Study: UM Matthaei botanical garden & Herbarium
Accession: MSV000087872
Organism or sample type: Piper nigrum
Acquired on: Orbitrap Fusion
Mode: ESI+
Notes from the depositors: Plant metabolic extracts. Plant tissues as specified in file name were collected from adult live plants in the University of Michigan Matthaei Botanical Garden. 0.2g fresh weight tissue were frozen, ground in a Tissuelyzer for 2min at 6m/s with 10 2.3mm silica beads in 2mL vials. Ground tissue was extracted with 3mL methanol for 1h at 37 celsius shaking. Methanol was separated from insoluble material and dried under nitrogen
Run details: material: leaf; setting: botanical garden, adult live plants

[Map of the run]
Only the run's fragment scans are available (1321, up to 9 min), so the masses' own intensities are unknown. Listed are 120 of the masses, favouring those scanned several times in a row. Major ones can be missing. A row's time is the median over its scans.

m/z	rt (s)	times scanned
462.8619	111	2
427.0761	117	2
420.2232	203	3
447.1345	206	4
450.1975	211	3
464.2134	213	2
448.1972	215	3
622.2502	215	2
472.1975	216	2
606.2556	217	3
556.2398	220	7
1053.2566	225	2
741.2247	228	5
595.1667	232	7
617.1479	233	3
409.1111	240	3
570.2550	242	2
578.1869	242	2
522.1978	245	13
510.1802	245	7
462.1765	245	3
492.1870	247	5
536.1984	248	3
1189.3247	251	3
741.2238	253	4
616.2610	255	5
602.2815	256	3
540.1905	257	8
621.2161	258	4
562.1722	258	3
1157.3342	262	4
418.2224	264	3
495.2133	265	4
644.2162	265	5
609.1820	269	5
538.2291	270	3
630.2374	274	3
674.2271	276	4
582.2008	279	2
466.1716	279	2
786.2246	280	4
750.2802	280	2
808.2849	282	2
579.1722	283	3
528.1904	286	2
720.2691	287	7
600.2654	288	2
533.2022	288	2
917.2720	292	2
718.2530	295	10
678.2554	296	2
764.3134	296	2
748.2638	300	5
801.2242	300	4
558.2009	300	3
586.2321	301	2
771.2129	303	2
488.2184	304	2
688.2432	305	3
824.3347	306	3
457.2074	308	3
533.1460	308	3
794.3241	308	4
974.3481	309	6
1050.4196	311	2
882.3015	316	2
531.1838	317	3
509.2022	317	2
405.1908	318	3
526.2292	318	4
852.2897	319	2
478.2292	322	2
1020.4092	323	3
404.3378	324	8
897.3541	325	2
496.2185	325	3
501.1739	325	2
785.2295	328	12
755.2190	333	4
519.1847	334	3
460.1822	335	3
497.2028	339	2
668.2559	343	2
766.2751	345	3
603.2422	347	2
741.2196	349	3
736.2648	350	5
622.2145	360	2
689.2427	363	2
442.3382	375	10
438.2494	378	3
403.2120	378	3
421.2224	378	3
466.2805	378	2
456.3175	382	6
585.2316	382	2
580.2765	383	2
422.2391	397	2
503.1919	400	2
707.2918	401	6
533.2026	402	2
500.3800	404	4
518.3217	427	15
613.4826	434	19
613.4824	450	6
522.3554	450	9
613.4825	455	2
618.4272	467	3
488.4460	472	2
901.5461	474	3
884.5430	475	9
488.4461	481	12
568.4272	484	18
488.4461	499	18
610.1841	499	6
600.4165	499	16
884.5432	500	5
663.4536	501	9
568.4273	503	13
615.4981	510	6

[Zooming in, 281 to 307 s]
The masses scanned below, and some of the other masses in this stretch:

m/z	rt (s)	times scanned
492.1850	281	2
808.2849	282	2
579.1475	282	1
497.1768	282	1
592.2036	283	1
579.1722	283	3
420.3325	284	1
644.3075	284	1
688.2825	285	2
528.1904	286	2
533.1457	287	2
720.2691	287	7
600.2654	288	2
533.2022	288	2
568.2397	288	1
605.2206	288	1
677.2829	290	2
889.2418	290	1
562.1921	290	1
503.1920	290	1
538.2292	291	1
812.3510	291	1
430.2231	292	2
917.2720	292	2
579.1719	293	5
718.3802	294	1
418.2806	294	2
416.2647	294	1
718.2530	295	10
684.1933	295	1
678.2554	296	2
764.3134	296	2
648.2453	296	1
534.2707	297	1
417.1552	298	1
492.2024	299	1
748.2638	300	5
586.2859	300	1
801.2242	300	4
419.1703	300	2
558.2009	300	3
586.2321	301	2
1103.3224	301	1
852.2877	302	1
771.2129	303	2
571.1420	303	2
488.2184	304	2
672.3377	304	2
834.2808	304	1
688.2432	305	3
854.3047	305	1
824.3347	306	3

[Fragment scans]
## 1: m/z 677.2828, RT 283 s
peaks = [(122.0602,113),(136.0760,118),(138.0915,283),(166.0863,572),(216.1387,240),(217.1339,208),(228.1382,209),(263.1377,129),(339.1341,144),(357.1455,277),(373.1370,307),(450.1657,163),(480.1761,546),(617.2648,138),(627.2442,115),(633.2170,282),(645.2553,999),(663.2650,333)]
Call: C35H41N4O10+; most likely C35H40N4O10 as [M+H]+. No structure assigned. (p = 0.98).
Peaks:
- 663.2650 = C34H39N4O10+ loss of CH2
- 645.2553 = C34H37N4O9+ loss of CH4O
- 633.2170 = C32H33N4O10+ loss of C3H8
- 627.2442 = C34H35N4O8+
- 617.2648 = C33H37N4O8+ loss of C2H4O2
- 480.1761 = C25H26N3O7+ loss of C10H15NO3
- 450.1657 = C24H24N3O6+
- 373.1370 = C14H21N4O8+
- 357.1455 = C19H21N2O5+
- 339.1341 = C19H19N2O4+
- 228.1382 = C15H18NO+
- 217.1339 = C13H17N2O+
- 216.1387 = C14H18NO+
- 166.0863 = C9H12NO2+
- 138.0915 = C8H12NO+
- 136.0760 = C8H10NO+
- 122.0602 = C7H8NO+

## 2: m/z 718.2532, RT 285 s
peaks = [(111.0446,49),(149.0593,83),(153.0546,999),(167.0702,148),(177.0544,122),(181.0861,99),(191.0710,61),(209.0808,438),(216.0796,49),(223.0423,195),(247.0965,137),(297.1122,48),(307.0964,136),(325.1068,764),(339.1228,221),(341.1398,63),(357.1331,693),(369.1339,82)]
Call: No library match. Tentative formulas, best first: C29H45NNaO18+, score 0.46; C31H44NO18+, score 0.10.

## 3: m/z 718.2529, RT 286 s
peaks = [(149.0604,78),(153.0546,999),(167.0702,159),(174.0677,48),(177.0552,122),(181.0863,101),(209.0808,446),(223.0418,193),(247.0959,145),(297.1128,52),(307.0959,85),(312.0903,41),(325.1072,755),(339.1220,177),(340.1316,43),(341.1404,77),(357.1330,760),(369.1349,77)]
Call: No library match. Tentative formulas, best first: C29H45NNaO18+, score 0.43.

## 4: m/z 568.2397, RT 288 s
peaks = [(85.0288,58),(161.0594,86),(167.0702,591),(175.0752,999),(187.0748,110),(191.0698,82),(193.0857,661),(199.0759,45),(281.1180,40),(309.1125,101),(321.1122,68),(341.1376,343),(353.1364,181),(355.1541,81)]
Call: Tentatively COc1cc(C2Oc3c(OC)cc(C=CCO)cc3C2COC2OC(CO)C(O)C(O)C2O)cc(OC)c1O or a related isomer (C27H34O12, [M+NH4]+). (p = 0.52).
Peaks:
- 355.1541 = C21H23O5+
- 341.1376 = C20H21O5+
- 309.1125 = C19H17O4+
- 281.1180 = C18H17O3+
- 199.0759 = C13H11O2+
- 193.0857 = C11H13O3+
- 191.0698 = C11H11O3+
- 187.0748 = C12H11O2+
- 175.0752 = C11H11O2+
- 167.0702 = C9H11O3+
- 161.0594 = C10H9O2+
- 85.0288 = C4H5O2+

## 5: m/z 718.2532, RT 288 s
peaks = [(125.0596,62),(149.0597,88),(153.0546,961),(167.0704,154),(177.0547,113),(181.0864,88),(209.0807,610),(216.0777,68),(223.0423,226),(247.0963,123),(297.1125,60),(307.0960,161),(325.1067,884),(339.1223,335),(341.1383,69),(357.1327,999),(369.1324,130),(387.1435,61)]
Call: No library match. Tentative formulas, best first: C29H45NNaO18+, score 0.45.

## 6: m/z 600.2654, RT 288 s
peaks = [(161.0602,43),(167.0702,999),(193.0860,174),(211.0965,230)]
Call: C28H42NO13+; most likely C28H38O13 as [M+NH4]+. No structure assigned. (p = 0.99).
Chance of each structure for C28H38O13 [M+NH4]+:
- COc1cc(C=CCO)cc(OC)c1OC(CO)Cc1cc(OC)c(OC2OC(CO)C(O)C(O)C2O)c(OC)c1 (in silico) (7%)
- COc1cc(CC(COC2OC(CO)C(O)C(O)C2O)Oc2c(OC)cc(C=CCO)cc2OC)cc(OC)c1O (in silico) (4%)
- not listed (89%)
Peaks:
- 211.0965 = C11H15O4+
- 193.0860 = C11H13O3+
- 167.0702 = C9H11O3+
- 161.0602 = C10H9O2+

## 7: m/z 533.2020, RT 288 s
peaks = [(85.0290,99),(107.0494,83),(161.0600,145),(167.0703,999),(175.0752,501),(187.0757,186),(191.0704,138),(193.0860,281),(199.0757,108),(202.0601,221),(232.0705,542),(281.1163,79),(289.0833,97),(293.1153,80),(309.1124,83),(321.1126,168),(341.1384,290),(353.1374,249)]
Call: Comes out with scan 4, and the two masses fit one molecule, C27H34O12, as [M+NH4]+ there and [M+H-H2O]+ here. Tentatively COc1cc(C2Oc3c(OC)cc(C=CCO)cc3C2COC2OC(CO)C(O)C(O)C2O)cc(OC)c1O or a related isomer (C27H34O12, [M+H-H2O]+). (p = 0.51).
Peaks:
- 353.1374 = C21H21O5+ loss of C6H12O6
- 341.1384 = C20H21O5+ loss of C7H12O6
- 321.1126 = C20H17O4+
- 309.1124 = C19H17O4+
- 281.1163 = C18H17O3+
- 199.0757 = C13H11O2+
- 193.0860 = C11H13O3+
- 191.0704 = C11H11O3+
- 187.0757 = C12H11O2+
- 175.0752 = C11H11O2+
- 167.0703 = C9H11O3+
- 161.0600 = C10H9O2+
- 107.0494 = C7H7O+
- 85.0290 = C4H5O2+

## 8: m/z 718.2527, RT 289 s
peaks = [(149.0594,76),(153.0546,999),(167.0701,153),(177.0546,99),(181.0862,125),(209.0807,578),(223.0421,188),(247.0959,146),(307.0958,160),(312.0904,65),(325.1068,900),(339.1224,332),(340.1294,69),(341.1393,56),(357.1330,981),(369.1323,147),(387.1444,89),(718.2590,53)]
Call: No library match. Tentative formulas, best first: C29H45NNaO18+, score 0.42.

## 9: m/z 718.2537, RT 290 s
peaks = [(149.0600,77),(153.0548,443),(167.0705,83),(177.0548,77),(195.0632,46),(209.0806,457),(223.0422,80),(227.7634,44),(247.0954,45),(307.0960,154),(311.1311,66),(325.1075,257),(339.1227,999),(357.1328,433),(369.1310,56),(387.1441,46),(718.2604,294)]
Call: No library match. Tentative formulas, best first: C29H45NNaO18+, score 0.50.

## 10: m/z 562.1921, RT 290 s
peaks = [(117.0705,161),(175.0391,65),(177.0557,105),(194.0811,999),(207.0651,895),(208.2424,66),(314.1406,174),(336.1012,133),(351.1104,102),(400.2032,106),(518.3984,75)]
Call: Ion formula probably C27H32NO12+. (p = 0.77).
Peaks:
- 351.1104 = C20H17NO5+•
- 336.1012 = C20H16O5+•
- 314.1406 = C18H20NO4+
- 207.0651 = C11H11O4+
- 194.0811 = C10H12NO3+
- 177.0557 = C10H9O3+
- 175.0391 = C10H7O3+
- 117.0705 = C9H9+

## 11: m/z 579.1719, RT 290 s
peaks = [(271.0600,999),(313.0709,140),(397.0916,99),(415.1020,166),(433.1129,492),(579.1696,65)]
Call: C27H31O14+; most likely C27H30O14 as [M+H]+. No structure assigned. (p = 1.00).
Chance of each structure for C27H30O14 [M+H]+:
- Vitexin-2''-O-rhamnoside, CC1OC(OC2C(c3c(O)cc(O)c4c(=O)cc(-c5ccc(O)cc5)oc34)OC(CO)C(O)C2O)C(O)C(O)C1O (15%)
- not listed (85%)
Peaks:
- 579.1696 = C27H31O14+ precursor
- 433.1129 = C21H21O10+ loss of C6H10O4
- 415.1020 = C21H19O9+ loss of C6H12O5
- 397.0916 = C21H17O8+ loss of C6H14O6
- 313.0709 = C17H13O6+
- 271.0600 = C15H11O5+

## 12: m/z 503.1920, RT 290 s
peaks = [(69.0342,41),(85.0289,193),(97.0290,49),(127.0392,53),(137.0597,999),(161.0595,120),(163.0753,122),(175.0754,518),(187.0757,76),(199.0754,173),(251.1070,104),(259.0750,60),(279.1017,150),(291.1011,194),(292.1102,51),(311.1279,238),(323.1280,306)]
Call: Composition C26H31O10+; not identified further. (p = 1.00).
Peaks:
- 323.1280 = C20H19O4+ loss of C6H12O6
- 311.1279 = C19H19O4+ loss of C7H12O6
- 291.1011 = C19H15O3+
- 279.1017 = C18H15O3+
- 259.0750 = C18H11O2+
- 251.1070 = C17H15O2+
- 199.0754 = C13H11O2+
- 187.0757 = C12H11O2+
- 175.0754 = C11H11O2+
- 163.0753 = C10H11O2+
- 161.0595 = C10H9O2+
- 137.0597 = C8H9O2+
- 127.0392 = C6H7O3+
- 97.0290 = C5H5O2+
- 85.0289 = C4H5O2+
- 69.0342 = C4H5O+

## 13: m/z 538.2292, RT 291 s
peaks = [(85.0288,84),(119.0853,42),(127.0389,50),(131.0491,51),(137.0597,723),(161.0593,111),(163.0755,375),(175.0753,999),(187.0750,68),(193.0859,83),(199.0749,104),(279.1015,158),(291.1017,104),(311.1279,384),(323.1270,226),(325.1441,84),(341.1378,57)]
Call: Tentatively COc1cc(C2Oc3c(OC)cc(C=CCO)cc3C2COC2OC(CO)C(O)C(O)C2O)ccc1O or a related isomer (C26H32O11, [M+NH4]+). (p = 0.52).
Peaks:
- 341.1378 = C20H21O5+ loss of C6H15NO6
- 325.1441 = C20H21O4+
- 311.1279 = C19H19O4+
- 291.1017 = C19H15O3+
- 279.1015 = C18H15O3+
- 199.0749 = C13H11O2+
- 193.0859 = C11H13O3+
- 187.0750 = C12H11O2+
- 175.0753 = C11H11O2+
- 163.0755 = C10H11O2+
- 161.0593 = C10H9O2+
- 137.0597 = C8H9O2+
- 131.0491 = C9H7O+
- 127.0389 = C6H7O3+
- 119.0853 = C9H11+
- 85.0288 = C4H5O2+

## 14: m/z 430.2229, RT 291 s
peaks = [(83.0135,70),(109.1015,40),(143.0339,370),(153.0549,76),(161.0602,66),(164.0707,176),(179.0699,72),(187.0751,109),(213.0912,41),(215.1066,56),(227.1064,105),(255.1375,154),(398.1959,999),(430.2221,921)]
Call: Ion formula probably C24H32NO6+. (p = 0.80).
Peaks:
- 430.2221 = C24H32NO6+ precursor
- 398.1959 = C23H28NO5+ loss of CH4O
- 255.1375 = C17H19O2+ loss of C7H13NO4
- 227.1064 = C15H15O2+
- 215.1066 = C14H15O2+
- 213.0912 = C14H13O2+
- 187.0751 = C12H11O2+
- 179.0699 = C10H11O3+
- 164.0707 = C9H10NO2+
- 161.0602 = C10H9O2+
- 153.0549 = C8H9O3+
- 143.0339 = C6H7O4+
- 109.1015 = C8H13+
- 83.0135 = C4H3O2+

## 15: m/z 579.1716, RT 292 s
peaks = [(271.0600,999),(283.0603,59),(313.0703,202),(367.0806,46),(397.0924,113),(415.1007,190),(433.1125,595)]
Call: C27H31O14+; most likely C27H30O14 as [M+H]+. No structure assigned. (p = 1.00).
Chance of each structure for C27H30O14 [M+H]+:
- Vitexin-2''-O-rhamnoside, CC1OC(OC2C(c3c(O)cc(O)c4c(=O)cc(-c5ccc(O)cc5)oc34)OC(CO)C(O)C2O)C(O)C(O)C1O (15%)
- not listed (85%)
Peaks:
- 433.1125 = C21H21O10+ loss of C6H10O4
- 397.0924 = C21H17O8+ loss of C6H14O6
- 367.0806 = C20H15O7+
- 313.0703 = C17H13O6+
- 283.0603 = C16H11O5+
- 271.0600 = C15H11O5+

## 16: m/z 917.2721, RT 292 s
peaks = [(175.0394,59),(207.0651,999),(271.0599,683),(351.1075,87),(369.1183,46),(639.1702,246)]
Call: Composition C43H49O22+; not identified further. (p = 0.98).
Peaks:
- 639.1702 = C32H31O14+
- 369.1183 = C17H21O9+
- 351.1075 = C17H19O8+
- 271.0599 = C15H11O5+
- 207.0651 = C11H11O4+
- 175.0394 = C10H7O3+

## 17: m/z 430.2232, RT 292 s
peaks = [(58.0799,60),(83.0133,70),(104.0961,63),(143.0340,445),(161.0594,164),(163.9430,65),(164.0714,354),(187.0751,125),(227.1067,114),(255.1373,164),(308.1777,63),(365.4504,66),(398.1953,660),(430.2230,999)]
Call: Ion formula probably C24H32NO6+. (p = 0.80).
Peaks:
- 430.2230 = C24H32NO6+ precursor
- 398.1953 = C23H28NO5+ loss of CH4O
- 255.1373 = C17H19O2+ loss of C7H13NO4
- 227.1067 = C15H15O2+
- 187.0751 = C12H11O2+
- 164.0714 = C9H10NO2+
- 161.0594 = C10H9O2+
- 143.0340 = C6H7O4+
- 83.0133 = C4H3O2+

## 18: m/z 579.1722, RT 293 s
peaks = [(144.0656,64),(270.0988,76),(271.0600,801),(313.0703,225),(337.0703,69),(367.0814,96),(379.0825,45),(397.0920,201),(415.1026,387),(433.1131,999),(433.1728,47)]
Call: C27H31O14+; most likely C27H30O14 as [M+H]+. No structure assigned. (p = 0.98).
Chance of each structure for C27H30O14 [M+H]+:
- Vitexin-2''-O-rhamnoside, CC1OC(OC2C(c3c(O)cc(O)c4c(=O)cc(-c5ccc(O)cc5)oc34)OC(CO)C(O)C2O)C(O)C(O)C1O (15%)
- not listed (85%)
Peaks:
- 433.1131 = C21H21O10+ loss of C6H10O4
- 415.1026 = C21H19O9+ loss of C6H12O5
- 397.0920 = C21H17O8+ loss of C6H14O6
- 367.0814 = C20H15O7+
- 337.0703 = C19H13O6+
- 313.0703 = C17H13O6+
- 271.0600 = C15H11O5+

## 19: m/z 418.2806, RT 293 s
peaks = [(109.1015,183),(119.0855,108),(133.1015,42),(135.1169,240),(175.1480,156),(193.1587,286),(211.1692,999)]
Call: C21H40NO7+; most likely C21H36O7 as [M+NH4]+. No structure assigned. (p = 0.88).
Peaks:
- 211.1692 = C13H23O2+
- 193.1587 = C13H21O+
- 175.1480 = C13H19+
- 135.1169 = C10H15+
- 133.1015 = C10H13+
- 119.0855 = C9H11+
- 109.1015 = C8H13+

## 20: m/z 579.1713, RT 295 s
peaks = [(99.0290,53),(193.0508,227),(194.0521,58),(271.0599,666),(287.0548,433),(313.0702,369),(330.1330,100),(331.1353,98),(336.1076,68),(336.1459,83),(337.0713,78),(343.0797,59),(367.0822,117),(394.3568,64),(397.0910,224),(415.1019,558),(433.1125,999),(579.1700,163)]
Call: C27H31O14+; most likely C27H30O14 as [M+H]+. No structure assigned. (p = 0.94).
Chance of each structure for C27H30O14 [M+H]+:
- Vitexin-2''-O-rhamnoside, CC1OC(OC2C(c3c(O)cc(O)c4c(=O)cc(-c5ccc(O)cc5)oc34)OC(CO)C(O)C2O)C(O)C(O)C1O (15%)
- not listed (85%)
Peaks:
- 579.1700 = C27H31O14+ precursor
- 433.1125 = C21H21O10+ loss of C6H10O4
- 415.1019 = C21H19O9+ loss of C6H12O5
- 397.0910 = C21H17O8+ loss of C6H14O6
- 367.0822 = C20H15O7+
- 337.0713 = C19H13O6+
- 330.1330 = C15H22O8+•
- 313.0702 = C17H13O6+
- 287.0548 = C15H11O6+
- 271.0599 = C15H11O5+
- 193.0508 = C10H9O4+

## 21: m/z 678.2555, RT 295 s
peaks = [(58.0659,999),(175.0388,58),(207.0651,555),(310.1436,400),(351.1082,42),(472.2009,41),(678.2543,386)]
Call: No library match. Tentative formulas, best first: C36H40NO12+, score 0.44. Fragments with one fitting formula: 58.0659 C3H8N+.

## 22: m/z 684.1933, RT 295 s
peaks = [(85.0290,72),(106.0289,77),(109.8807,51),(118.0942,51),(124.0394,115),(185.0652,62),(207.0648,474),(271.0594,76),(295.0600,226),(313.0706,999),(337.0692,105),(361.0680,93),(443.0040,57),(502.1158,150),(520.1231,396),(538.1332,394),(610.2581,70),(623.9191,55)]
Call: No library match. No confident formula. Losses from the precursor: C6H10O4 to 538.1332. Fragments with one fitting formula: 85.0290 C4H5O2+.

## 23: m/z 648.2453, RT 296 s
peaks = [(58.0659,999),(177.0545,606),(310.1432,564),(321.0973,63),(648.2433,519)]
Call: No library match. Tentative formulas, best first: C35H38NO11+, score 0.41. Fragments with one fitting formula: 58.0659 C3H8N+.

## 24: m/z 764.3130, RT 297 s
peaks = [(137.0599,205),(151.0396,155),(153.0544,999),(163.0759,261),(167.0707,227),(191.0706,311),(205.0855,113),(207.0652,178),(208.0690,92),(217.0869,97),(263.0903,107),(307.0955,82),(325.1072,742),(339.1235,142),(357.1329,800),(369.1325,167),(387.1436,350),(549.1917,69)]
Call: C37H50NO16+; most likely C37H46O16 as [M+NH4]+. No structure assigned. (p = 0.93).
Chance of each structure for C37H46O16 [M+NH4]+:
- COc1cc(C(O)C(CO)Oc2c(OC)cc(C3Oc4c(OC)cc(C=CCO)cc4C3COC3OC(CO)C(O)C(O)C3O)cc2OC)ccc1O (12%)
- COc1cc(C(O)C(CO)Oc2c(OC)cc(C3Oc4c(OC)cc(C=CCO)cc4C3CO)cc2OC)ccc1OC1OC(CO)C(O)C(O)C1O (in silico) (3%)
- not listed (85%)
Peaks:
- 387.1436 = C21H23O7+
- 369.1325 = C21H21O6+
- 357.1329 = C20H21O6+
- 339.1235 = C20H19O5+
- 325.1072 = C19H17O5+
- 307.0955 = C19H15O4+
- 217.0869 = C13H13O3+
- 207.0652 = C11H11O4+
- 205.0855 = C12H13O3+
- 191.0706 = C11H11O3+
- 167.0707 = C9H11O3+
- 163.0759 = C10H11O2+
- 153.0544 = C8H9O3+
- 151.0396 = C8H7O3+
- 137.0599 = C8H9O2+

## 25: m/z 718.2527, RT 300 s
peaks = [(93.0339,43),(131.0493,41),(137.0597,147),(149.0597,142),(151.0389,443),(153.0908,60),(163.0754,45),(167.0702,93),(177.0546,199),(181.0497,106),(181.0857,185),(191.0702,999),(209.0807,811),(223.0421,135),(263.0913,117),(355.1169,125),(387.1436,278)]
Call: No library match. Tentative formulas, best first: C31H44NO18+, score 0.10; C26H44N3O20+, score 0.10; C29H45NNaO18+, score 0.10.

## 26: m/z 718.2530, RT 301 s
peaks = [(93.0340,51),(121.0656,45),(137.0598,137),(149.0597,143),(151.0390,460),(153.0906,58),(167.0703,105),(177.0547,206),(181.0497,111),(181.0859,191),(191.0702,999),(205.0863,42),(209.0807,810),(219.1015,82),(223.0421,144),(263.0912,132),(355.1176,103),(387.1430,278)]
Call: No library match. Tentative formulas, best first: C31H44NO18+, score 0.23; C38H40NO13+, score 0.10. Fragments with one fitting formula: 93.0340 C6H5O+.

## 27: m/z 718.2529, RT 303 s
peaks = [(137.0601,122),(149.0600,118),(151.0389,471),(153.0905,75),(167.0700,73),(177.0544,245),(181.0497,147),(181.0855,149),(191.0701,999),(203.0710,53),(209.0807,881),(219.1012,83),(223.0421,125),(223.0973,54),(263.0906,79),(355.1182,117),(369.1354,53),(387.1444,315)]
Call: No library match. Tentative formulas, best first: C31H44NO18+, score 0.16; C38H40NO13+, score 0.10.

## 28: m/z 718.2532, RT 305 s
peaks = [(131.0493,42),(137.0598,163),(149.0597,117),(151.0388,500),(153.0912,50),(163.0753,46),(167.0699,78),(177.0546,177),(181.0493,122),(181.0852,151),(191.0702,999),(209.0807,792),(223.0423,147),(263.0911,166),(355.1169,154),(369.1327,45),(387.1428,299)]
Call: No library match. Tentative formulas, best first: C31H44NO18+, score 0.16.

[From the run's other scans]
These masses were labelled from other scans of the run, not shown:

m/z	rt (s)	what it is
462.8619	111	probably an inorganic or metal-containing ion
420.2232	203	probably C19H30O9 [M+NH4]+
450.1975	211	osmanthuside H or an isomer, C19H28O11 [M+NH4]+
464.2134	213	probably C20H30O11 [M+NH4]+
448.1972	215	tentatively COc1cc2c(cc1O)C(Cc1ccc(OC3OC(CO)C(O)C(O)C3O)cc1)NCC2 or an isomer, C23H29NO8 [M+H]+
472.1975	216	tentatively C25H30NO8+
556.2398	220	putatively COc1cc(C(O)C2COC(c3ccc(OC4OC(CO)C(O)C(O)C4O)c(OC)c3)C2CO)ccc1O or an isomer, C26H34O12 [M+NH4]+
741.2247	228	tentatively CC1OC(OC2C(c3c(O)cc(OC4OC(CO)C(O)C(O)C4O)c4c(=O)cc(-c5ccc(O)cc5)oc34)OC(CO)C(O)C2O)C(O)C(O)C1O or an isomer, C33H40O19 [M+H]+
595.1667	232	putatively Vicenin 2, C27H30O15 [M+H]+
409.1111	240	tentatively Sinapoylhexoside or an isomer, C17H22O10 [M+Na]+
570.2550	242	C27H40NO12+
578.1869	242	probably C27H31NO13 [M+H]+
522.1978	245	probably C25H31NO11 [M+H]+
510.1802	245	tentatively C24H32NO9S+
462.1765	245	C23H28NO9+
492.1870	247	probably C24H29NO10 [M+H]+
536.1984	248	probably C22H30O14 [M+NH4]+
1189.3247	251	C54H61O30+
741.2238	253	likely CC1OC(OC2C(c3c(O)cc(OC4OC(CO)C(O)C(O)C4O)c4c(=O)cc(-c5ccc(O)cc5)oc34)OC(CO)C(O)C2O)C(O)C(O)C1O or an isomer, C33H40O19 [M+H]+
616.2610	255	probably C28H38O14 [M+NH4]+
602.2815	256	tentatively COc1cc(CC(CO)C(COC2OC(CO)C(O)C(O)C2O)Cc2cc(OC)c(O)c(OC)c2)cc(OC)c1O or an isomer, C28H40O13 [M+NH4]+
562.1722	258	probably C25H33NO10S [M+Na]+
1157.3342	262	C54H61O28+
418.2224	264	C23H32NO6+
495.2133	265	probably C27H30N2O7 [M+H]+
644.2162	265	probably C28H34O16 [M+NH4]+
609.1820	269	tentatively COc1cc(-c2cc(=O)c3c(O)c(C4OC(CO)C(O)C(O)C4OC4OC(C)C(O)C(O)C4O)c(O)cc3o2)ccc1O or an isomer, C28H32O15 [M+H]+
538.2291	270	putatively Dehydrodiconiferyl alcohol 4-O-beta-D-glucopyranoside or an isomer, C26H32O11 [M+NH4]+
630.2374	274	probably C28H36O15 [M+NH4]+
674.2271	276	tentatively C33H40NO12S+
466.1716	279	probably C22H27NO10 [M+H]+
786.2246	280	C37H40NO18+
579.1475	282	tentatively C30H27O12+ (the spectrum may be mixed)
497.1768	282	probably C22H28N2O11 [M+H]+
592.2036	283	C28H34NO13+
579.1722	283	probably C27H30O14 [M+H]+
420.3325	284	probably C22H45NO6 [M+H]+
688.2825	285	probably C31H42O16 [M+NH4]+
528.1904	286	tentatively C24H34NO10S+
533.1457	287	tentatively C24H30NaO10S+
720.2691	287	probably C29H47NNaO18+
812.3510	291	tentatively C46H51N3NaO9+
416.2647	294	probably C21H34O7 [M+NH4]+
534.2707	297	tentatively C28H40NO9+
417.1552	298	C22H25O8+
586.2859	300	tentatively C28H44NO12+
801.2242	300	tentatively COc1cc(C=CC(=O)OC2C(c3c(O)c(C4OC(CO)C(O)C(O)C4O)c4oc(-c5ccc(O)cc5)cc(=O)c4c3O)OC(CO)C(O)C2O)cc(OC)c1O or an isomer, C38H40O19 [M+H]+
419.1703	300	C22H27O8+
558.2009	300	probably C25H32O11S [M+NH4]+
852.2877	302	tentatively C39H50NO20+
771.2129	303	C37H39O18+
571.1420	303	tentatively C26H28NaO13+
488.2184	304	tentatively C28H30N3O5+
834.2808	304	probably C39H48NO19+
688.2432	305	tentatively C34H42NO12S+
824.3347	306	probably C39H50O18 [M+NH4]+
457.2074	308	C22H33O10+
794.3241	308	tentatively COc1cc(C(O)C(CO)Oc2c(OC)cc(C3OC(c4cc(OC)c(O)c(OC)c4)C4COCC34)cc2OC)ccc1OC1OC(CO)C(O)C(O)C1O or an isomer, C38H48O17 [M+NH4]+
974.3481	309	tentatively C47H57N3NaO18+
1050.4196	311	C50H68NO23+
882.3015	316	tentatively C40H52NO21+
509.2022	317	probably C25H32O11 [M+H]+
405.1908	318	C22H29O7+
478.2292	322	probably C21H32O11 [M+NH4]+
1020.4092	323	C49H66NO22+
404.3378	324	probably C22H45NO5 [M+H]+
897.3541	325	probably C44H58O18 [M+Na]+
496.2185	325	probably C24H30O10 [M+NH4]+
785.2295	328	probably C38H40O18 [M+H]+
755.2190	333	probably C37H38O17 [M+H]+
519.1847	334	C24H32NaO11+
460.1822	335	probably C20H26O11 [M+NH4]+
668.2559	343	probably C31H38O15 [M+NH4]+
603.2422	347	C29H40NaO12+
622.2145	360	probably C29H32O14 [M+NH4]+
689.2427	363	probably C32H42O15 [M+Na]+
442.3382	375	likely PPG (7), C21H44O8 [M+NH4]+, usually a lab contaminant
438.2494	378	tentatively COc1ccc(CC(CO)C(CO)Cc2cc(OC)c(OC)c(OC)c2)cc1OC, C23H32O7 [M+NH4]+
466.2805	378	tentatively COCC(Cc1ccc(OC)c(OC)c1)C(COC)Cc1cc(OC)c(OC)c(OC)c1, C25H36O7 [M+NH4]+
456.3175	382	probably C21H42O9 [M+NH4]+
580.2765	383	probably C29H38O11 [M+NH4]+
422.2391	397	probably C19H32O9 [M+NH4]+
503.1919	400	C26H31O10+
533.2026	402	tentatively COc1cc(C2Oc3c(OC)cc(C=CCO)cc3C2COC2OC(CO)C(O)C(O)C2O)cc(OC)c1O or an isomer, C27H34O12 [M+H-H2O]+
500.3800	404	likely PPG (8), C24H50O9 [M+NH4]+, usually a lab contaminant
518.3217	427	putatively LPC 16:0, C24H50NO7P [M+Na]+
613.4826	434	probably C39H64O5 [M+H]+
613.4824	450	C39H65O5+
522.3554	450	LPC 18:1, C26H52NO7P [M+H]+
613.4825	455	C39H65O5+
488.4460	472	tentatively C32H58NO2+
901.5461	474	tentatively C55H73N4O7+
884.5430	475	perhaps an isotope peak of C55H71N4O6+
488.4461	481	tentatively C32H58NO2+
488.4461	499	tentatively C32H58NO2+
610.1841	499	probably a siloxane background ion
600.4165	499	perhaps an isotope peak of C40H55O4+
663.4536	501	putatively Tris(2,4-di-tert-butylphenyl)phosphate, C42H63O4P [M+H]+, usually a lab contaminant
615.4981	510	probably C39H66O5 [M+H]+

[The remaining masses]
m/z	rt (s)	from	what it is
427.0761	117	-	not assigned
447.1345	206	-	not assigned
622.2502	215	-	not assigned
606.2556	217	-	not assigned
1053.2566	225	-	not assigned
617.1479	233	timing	probably [M+Na]+ of the molecule that gives 595.1667 (putatively Vicenin 2)
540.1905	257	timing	probably [M+H]+ of the molecule that gives 562.1722 (C25H33NO10S)
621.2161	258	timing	probably [M+Na]+ of the molecule that gives 616.2610 (C28H38O14)
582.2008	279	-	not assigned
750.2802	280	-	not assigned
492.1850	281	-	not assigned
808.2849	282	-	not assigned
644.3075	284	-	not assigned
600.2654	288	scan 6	probably C28H38O13 [M+NH4]+
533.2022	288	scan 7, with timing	probably [M+H-H2O]+ of the molecule that gives 568.2397 (C27H34O12)
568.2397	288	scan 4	tentatively COc1cc(C2Oc3c(OC)cc(C=CCO)cc3C2COC2OC(CO)C(O)C(O)C2O)cc(OC)c1O or an isomer, C27H34O12 [M+NH4]+
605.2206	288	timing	probably [M+Na]+ of the molecule that gives 600.2654 (C28H38O13)
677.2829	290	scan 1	probably C35H40N4O10 [M+H]+
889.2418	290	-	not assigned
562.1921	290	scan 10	tentatively C27H32NO12+
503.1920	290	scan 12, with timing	probably [M+H-H2O]+ of the molecule that gives 538.2292 (C26H32O11)
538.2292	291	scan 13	tentatively COc1cc(C2Oc3c(OC)cc(C=CCO)cc3C2COC2OC(CO)C(O)C(O)C2O)ccc1O or an isomer, C26H32O11 [M+NH4]+
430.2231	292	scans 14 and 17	tentatively C24H32NO6+
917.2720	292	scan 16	C43H49O22+
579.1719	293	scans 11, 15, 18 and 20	probably C27H30O14 [M+H]+
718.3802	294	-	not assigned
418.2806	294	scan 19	probably C21H36O7 [M+NH4]+
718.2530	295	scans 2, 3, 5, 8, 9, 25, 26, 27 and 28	not assigned
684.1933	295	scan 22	not assigned
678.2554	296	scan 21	not assigned
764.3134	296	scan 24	probably C37H46O16 [M+NH4]+
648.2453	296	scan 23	not assigned
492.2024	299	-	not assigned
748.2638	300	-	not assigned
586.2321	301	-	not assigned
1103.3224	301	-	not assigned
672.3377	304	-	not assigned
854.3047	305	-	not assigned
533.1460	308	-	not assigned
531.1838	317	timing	probably [M+Na]+ of the molecule that gives 509.2022 (C25H32O11)
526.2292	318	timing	probably [M+NH4]+ of the molecule that gives 509.2022 (C25H32O11)
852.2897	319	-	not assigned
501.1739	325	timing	probably [M+Na]+ of the molecule that gives 496.2185 (C24H30O10)
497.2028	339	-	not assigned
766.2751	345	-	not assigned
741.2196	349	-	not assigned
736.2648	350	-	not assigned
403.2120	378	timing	probably [M+H-H2O]+ of the molecule that gives 438.2494 (C23H32O7)
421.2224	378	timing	probably [M+H]+ of the molecule that gives 438.2494 (C23H32O7)
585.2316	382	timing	probably [M+Na]+ of the molecule that gives 580.2765 (C29H38O11)
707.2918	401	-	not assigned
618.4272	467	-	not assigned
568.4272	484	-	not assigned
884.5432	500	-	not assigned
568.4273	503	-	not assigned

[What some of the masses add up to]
- At 232 s, 2 masses probably come from one molecule, putatively Vicenin 2 (C27H30O15): 595.1667 [M+H]+ and 617.1479 [M+Na]+.
- At 255 s, 2 masses probably come from one molecule, C28H38O14: 616.2610 [M+NH4]+ and 621.2161 [M+Na]+.
- At 258 s, 2 masses probably come from one molecule, C25H33NO10S: 562.1722 [M+Na]+ and 540.1905 [M+H]+.
- At 288 s, 2 masses probably come from one molecule, C28H38O13: 600.2654 [M+NH4]+ and 605.2206 [M+Na]+.
- At 288 s, 2 masses probably come from one molecule, tentatively COc1cc(C2Oc3c(OC)cc(C=CCO)cc3C2COC2OC(CO)C(O)C(O)C2O)cc(OC)c1O or an isomer (C27H34O12): 568.2397 [M+NH4]+ and 533.2022 [M+H-H2O]+.
- At 291 s, 2 masses probably come from one molecule, tentatively COc1cc(C2Oc3c(OC)cc(C=CCO)cc3C2COC2OC(CO)C(O)C(O)C2O)ccc1O or an isomer (C26H32O11): 538.2292 [M+NH4]+ and 503.1920 [M+H-H2O]+.
- At 317 s, 3 masses probably come from one molecule, C25H32O11: 509.2022 [M+H]+, 531.1838 [M+Na]+ and 526.2292 [M+NH4]+.
- At 325 s, 2 masses probably come from one molecule, C24H30O10: 496.2185 [M+NH4]+ and 501.1739 [M+Na]+.
- At 378 s, 3 masses probably come from one molecule, tentatively COc1ccc(CC(CO)C(CO)Cc2cc(OC)c(OC)c(OC)c2)cc1OC (C23H32O7): 438.2494 [M+NH4]+, 421.2224 [M+H]+ and 403.2120 [M+H-H2O]+.
- At 383 s, 2 masses probably come from one molecule, C29H38O11: 580.2765 [M+NH4]+ and 585.2316 [M+Na]+.